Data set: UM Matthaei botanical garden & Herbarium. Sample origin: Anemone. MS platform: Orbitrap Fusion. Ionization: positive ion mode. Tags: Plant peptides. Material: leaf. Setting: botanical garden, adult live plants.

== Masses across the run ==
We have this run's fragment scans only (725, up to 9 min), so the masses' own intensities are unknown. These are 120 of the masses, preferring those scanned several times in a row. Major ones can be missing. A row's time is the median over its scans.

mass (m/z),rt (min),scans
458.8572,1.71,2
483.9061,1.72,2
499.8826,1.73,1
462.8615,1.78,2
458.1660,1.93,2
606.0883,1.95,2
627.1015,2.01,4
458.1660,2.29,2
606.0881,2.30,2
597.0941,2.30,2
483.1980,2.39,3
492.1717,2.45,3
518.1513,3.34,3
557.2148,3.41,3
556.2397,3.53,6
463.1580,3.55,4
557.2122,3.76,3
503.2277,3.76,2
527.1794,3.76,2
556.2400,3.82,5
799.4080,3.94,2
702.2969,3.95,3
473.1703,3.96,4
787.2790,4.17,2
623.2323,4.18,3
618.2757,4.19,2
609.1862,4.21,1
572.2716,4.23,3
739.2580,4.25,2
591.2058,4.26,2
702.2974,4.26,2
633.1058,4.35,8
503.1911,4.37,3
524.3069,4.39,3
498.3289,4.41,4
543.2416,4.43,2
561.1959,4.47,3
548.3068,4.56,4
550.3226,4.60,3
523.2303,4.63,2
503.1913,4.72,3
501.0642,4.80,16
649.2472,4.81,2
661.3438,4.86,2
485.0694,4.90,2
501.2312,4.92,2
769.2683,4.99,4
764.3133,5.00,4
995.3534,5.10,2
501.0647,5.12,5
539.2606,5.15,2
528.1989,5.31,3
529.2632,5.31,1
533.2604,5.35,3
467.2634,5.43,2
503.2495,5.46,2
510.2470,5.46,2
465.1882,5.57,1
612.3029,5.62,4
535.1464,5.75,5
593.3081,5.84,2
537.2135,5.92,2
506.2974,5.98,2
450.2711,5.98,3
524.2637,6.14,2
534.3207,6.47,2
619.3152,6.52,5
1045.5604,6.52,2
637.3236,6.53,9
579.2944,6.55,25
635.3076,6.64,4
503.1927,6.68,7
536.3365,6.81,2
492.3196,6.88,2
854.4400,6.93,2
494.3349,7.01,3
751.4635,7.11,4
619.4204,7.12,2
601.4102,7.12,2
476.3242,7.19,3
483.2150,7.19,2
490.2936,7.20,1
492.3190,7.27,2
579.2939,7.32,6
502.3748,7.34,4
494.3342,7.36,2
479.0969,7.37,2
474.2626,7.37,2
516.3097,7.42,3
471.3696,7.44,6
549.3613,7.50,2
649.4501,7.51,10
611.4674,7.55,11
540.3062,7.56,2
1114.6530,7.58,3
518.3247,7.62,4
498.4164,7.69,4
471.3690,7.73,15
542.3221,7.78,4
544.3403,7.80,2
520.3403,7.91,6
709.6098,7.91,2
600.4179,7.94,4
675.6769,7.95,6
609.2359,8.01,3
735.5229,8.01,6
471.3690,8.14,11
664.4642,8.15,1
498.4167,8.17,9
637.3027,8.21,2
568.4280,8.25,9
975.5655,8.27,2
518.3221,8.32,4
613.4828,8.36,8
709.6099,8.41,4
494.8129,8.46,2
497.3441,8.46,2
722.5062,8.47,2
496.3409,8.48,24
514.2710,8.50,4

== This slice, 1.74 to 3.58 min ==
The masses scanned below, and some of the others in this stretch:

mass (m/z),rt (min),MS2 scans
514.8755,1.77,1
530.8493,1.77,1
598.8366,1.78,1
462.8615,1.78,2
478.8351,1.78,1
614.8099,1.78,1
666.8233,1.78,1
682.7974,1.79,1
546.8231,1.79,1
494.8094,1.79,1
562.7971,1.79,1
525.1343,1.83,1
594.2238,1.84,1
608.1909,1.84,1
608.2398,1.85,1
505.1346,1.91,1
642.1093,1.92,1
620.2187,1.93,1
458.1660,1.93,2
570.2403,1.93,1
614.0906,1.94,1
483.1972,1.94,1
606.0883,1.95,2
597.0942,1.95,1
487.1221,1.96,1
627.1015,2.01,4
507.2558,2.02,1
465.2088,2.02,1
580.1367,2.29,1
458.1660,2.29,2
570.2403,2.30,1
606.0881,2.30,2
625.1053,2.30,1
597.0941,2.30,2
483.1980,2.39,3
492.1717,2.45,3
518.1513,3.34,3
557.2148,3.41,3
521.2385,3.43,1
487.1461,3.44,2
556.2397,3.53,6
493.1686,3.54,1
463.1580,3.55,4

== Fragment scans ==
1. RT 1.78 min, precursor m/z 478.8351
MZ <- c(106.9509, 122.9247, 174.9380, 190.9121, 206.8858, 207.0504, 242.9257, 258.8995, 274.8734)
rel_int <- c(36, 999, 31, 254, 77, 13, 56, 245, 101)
Likely inorganic or metal-containing ion.

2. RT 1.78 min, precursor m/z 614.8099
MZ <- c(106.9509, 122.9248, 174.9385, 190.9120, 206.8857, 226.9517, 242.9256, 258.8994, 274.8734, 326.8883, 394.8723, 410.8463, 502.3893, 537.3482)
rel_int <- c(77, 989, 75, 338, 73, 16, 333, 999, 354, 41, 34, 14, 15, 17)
Likely inorganic or metal-containing ion.

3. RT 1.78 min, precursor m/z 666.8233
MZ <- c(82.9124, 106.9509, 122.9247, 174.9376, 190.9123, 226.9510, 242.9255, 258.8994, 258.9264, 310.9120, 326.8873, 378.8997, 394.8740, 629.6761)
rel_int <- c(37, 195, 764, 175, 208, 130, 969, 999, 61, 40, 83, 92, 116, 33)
Likely inorganic or metal-containing ion.

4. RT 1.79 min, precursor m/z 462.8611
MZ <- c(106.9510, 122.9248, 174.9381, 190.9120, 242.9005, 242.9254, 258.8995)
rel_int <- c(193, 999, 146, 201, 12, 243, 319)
Likely inorganic or metal-containing ion.

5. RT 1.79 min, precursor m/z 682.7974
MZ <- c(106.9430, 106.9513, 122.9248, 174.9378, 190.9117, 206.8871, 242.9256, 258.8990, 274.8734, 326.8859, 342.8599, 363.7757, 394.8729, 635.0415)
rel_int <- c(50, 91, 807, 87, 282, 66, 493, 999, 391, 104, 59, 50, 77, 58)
Likely inorganic or metal-containing ion.

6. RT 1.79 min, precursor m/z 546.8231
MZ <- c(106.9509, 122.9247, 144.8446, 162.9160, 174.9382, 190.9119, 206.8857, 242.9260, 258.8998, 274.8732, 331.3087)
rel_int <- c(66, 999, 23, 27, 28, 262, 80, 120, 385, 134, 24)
Likely inorganic or metal-containing ion.

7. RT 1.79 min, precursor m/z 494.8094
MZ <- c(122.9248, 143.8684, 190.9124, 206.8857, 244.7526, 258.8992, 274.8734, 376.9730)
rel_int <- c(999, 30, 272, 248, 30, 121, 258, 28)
Likely inorganic or metal-containing ion.

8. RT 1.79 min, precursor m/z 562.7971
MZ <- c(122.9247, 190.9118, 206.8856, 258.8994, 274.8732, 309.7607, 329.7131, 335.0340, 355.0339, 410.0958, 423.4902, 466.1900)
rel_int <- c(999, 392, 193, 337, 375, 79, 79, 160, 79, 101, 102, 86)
Likely inorganic or metal-containing ion.

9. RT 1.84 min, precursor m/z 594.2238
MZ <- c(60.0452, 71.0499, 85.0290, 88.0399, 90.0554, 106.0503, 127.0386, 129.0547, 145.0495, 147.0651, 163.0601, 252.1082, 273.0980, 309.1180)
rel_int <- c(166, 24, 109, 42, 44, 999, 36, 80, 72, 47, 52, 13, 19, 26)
The ion is C21H40NO18+. Likely class: Organooxygen compounds. This scan alone may not settle the call.
Peaks: 85.0290: C4H5O2+; 129.0547: C6H9O3+; 145.0495: C6H9O4+; 147.0651: C6H11O4+; 163.0601: C6H11O5+

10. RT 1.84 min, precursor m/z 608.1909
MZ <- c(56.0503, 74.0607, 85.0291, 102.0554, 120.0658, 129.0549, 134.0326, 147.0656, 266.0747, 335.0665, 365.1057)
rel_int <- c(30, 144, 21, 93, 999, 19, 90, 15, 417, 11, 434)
Fragments with one fitting formula: 120.0658 C4H10NO3+, 102.0554 C4H8NO2+, 74.0607 C3H8NO+.

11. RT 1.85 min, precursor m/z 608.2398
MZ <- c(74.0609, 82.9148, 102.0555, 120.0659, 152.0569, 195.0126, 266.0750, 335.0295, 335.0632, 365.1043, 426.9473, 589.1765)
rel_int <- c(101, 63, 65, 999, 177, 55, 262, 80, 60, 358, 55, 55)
Fragments with one fitting formula: 120.0659 C4H10NO3+, 102.0555 C4H8NO2+.

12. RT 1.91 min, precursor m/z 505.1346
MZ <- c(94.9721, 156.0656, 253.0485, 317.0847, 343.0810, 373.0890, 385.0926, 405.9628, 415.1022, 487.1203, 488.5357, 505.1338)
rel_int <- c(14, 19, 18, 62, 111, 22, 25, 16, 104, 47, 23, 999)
Tentative composition C24H25O12+.
Peaks: 343.0810: C18H15O7+ (loss of C6H10O5); 385.0926: C20H17O8+ (loss of C4H8O4); 415.1022: C21H19O9+ (loss of C3H6O3); 505.1338: C24H25O12+ (precursor)

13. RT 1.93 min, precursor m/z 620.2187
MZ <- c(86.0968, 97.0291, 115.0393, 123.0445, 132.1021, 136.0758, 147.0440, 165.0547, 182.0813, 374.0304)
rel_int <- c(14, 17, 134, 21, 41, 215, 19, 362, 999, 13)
Tentative composition C26H38NO16+. This scan alone may not settle the call.
Peaks: 115.0393: C5H7O3+; 165.0547: C9H9O3+; 182.0813: C9H12NO3+

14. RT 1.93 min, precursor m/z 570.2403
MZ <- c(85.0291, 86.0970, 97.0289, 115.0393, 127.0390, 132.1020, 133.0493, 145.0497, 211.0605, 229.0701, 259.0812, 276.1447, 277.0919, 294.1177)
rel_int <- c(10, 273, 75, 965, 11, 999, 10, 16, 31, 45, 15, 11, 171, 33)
Tentative composition C23H40NO15+.
Peaks: 86.0970: C5H12N+; 97.0289: C5H5O2+; 115.0393: C5H7O3+; 132.1020: C6H14NO2+; 277.0919: C11H17O8+

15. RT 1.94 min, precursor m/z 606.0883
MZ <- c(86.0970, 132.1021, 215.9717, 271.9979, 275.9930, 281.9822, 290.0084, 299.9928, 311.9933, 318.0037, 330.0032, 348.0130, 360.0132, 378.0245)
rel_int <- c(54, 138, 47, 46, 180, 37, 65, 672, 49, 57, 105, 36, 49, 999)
Fragments with one fitting formula: 132.1021 C6H14NO2+, 86.0970 C5H12N+.

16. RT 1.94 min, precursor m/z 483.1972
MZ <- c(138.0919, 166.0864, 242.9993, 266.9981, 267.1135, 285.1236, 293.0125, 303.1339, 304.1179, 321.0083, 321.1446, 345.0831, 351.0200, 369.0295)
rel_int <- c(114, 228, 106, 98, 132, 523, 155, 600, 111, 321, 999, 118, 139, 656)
C22H31N2O10+; most likely C22H30N2O10 as [M+H]+. No structure assigned.
Peaks: 138.0919: C8H12NO+; 166.0864: C9H12NO2+; 285.1236: C16H17N2O3+ (loss of C6H14O7); 303.1339: C16H19N2O4+ (loss of C6H12O6); 304.1179: C16H18NO5+ (loss of C6H13NO5); 321.1446: C16H21N2O5+ (loss of C6H10O5); 345.0831: C14H17O10+ (loss of C8H14N2)

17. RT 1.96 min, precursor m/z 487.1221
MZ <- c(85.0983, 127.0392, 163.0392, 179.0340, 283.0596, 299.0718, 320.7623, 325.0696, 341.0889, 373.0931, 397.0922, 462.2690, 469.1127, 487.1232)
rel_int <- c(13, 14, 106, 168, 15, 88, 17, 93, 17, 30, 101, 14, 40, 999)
Tentative composition C22H24NaO11+.
Peaks: 127.0392: C6H7O3+; 163.0392: C9H7O3+; 179.0340: C9H7O4+; 283.0596: C16H11O5+; 299.0718: C20H11O3+; 325.0696: C16H14NaO6+ (loss of C6H10O5); 373.0931: C19H17O8+ (loss of C3H7NaO3); 397.0922: C21H17O8+; 469.1127: C22H22NaO10+ (loss of H2O); 487.1232: C22H24NaO11+ (precursor)

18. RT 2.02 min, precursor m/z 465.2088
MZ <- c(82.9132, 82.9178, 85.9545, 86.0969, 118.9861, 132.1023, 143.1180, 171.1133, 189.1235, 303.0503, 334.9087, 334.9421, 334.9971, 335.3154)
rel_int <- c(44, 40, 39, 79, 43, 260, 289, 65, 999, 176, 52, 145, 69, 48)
Tentative composition C19H33N2O11+.
Peaks: 86.0969: C5H12N+; 132.1023: C6H14NO2+; 143.1180: C7H15N2O+; 171.1133: C8H15N2O2+; 189.1235: C8H17N2O3+

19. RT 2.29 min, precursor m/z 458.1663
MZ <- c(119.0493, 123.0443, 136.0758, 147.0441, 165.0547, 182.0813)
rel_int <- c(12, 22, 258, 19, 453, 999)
The ion is C20H28NO11+. Likely class: Carboxylic acids and derivatives.
Peaks: 136.0758: C8H10NO+; 165.0547: C9H9O3+; 182.0813: C9H12NO3+

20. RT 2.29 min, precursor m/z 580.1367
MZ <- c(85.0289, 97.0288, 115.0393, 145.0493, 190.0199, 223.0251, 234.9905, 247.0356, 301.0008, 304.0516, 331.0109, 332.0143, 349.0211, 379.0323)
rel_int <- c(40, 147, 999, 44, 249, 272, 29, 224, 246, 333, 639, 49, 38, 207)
Fragments with one fitting formula: 115.0393 C5H7O3+, 97.0288 C5H5O2+.

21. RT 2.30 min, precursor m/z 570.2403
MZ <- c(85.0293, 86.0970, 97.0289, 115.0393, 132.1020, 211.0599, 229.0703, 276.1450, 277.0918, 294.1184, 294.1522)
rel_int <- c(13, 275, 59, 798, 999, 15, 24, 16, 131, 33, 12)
Tentative composition C23H40NO15+.
Peaks: 86.0970: C5H12N+; 97.0289: C5H5O2+; 115.0393: C5H7O3+; 132.1020: C6H14NO2+; 277.0918: C11H17O8+

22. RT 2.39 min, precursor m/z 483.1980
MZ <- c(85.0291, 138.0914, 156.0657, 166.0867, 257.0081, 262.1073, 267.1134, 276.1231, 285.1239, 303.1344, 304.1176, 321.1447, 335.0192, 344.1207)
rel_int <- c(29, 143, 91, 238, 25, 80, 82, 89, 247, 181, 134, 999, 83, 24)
C22H31N2O10+; most likely C22H30N2O10 as [M+H]+. No structure assigned.
Peaks: 138.0914: C8H12NO+; 156.0657: C7H10NO3+; 166.0867: C9H12NO2+; 262.1073: C14H16NO4+; 276.1231: C15H18NO4+; 285.1239: C16H17N2O3+ (loss of C6H14O7); 303.1344: C16H19N2O4+ (loss of C6H12O6); 304.1176: C16H18NO5+ (loss of C6H13NO5); 321.1447: C16H21N2O5+ (loss of C6H10O5)

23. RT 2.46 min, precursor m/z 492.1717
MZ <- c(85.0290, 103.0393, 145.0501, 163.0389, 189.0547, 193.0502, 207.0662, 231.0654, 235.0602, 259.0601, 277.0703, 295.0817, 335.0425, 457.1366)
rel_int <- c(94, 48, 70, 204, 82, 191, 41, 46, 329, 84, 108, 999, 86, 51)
C20H30NO13+; most likely C20H26O13 as [M+NH4]+. No structure assigned.
Peaks: 85.0290: C4H5O2+; 103.0393: C4H7O3+; 145.0501: C6H9O4+; 163.0389: C9H7O3+; 189.0547: C11H9O3+; 193.0502: C10H9O4+; 207.0662: C11H11O4+; 231.0654: C13H11O4+; 235.0602: C12H11O5+; 259.0601: C14H11O5+; 295.0817: C14H15O7+ (loss of C6H15NO6)

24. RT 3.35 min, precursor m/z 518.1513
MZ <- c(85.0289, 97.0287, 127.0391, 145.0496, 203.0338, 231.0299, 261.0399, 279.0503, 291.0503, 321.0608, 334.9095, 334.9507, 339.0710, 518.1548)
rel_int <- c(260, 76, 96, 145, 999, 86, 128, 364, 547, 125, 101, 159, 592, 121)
C21H28NO14+; most likely C21H24O14 as [M+NH4]+. No structure assigned.
Peaks: 85.0289: C4H5O2+; 97.0287: C5H5O2+; 127.0391: C6H7O3+; 145.0496: C6H9O4+; 203.0338: C11H7O4+; 231.0299: C12H7O5+; 261.0399: C13H9O6+; 279.0503: C13H11O7+; 291.0503: C14H11O7+; 321.0608: C15H13O8+ (loss of C6H15NO6); 339.0710: C15H15O9+ (loss of C6H13NO5); 518.1548: C21H28NO14+ (precursor)

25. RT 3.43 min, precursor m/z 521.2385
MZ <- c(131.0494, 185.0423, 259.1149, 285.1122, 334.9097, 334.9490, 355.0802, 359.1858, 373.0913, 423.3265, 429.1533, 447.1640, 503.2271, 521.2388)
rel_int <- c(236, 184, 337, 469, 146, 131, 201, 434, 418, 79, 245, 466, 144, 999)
Neutral losses: H2O to 503.2271, C6H10O5 to 359.1858.

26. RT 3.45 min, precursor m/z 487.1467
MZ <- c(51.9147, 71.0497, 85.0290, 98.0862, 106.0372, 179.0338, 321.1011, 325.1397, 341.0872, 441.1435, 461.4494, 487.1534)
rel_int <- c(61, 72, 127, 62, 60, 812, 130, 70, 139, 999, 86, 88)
Fragments with one fitting formula: 85.0290 C4H5O2+, 71.0497 C4H7O+.

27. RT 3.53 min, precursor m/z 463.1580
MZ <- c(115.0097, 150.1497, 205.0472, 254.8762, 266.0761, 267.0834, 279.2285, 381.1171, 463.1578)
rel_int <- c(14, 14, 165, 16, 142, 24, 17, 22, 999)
[M+Na]+ of C21H28O10; best candidate, uncertain: COc1cc(C(O)C(CO)Oc2c(OC)cc(C(O)C(O)CO)cc2OC)ccc1O.
Peaks: 205.0472: C9H10NaO4+; 266.0761: C11H15NaO6+•; 381.1171: C16H22NaO9+ (loss of C5H6O); 463.1578: C21H28NaO10+ (precursor)
Structure candidates for C21H28O10 [M+Na]+, most likely first: 0.59 COc1cc(C(O)C(CO)Oc2c(OC)cc(C(O)C(O)CO)cc2OC)ccc1O; 0.41 not listed

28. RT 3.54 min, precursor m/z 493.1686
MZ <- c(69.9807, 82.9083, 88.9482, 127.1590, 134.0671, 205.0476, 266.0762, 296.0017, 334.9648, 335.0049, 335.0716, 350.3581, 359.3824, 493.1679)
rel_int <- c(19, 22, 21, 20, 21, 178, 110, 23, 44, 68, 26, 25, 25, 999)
The ion is C22H30NaO11+. This scan alone may not settle the call.

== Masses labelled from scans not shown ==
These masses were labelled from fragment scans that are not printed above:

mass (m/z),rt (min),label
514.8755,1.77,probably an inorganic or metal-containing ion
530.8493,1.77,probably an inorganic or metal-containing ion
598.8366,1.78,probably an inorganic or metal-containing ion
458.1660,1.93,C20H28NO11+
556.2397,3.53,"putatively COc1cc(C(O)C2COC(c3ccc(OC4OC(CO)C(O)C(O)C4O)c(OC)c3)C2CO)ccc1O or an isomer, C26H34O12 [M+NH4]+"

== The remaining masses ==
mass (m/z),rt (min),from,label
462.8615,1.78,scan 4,probably an inorganic or metal-containing ion
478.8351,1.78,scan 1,probably an inorganic or metal-containing ion
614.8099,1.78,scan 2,probably an inorganic or metal-containing ion
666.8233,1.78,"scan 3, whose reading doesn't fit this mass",unknown
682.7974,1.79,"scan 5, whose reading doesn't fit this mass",unknown
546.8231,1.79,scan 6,probably an inorganic or metal-containing ion
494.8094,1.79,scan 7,probably an inorganic or metal-containing ion
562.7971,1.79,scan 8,probably an inorganic or metal-containing ion
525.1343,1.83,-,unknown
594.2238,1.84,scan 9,probably C21H40NO18+
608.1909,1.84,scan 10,unknown
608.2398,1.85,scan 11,unknown
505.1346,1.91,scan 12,tentatively C24H25O12+
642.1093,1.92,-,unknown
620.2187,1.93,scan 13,tentatively C26H38NO16+
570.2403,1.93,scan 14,tentatively C23H40NO15+
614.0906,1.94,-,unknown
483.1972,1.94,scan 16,probably C22H30N2O10 [M+H]+
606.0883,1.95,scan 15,unknown
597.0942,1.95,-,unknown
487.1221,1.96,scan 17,tentatively C22H24NaO11+
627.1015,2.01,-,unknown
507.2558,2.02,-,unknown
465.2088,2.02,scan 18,tentatively C19H33N2O11+
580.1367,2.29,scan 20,unknown
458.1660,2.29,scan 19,C20H28NO11+
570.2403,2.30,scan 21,tentatively C23H40NO15+
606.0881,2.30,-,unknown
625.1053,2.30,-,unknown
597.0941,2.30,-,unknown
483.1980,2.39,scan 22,probably C22H30N2O10 [M+H]+
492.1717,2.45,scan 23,probably C20H26O13 [M+NH4]+
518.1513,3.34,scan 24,probably C21H24O14 [M+NH4]+
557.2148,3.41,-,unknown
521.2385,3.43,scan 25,unknown
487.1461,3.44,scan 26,unknown
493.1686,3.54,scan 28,probably C22H30NaO11+
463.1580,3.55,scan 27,"tentatively COc1cc(C(O)C(CO)Oc2c(OC)cc(C(O)C(O)CO)cc2OC)ccc1O, C21H28O10 [M+Na]+"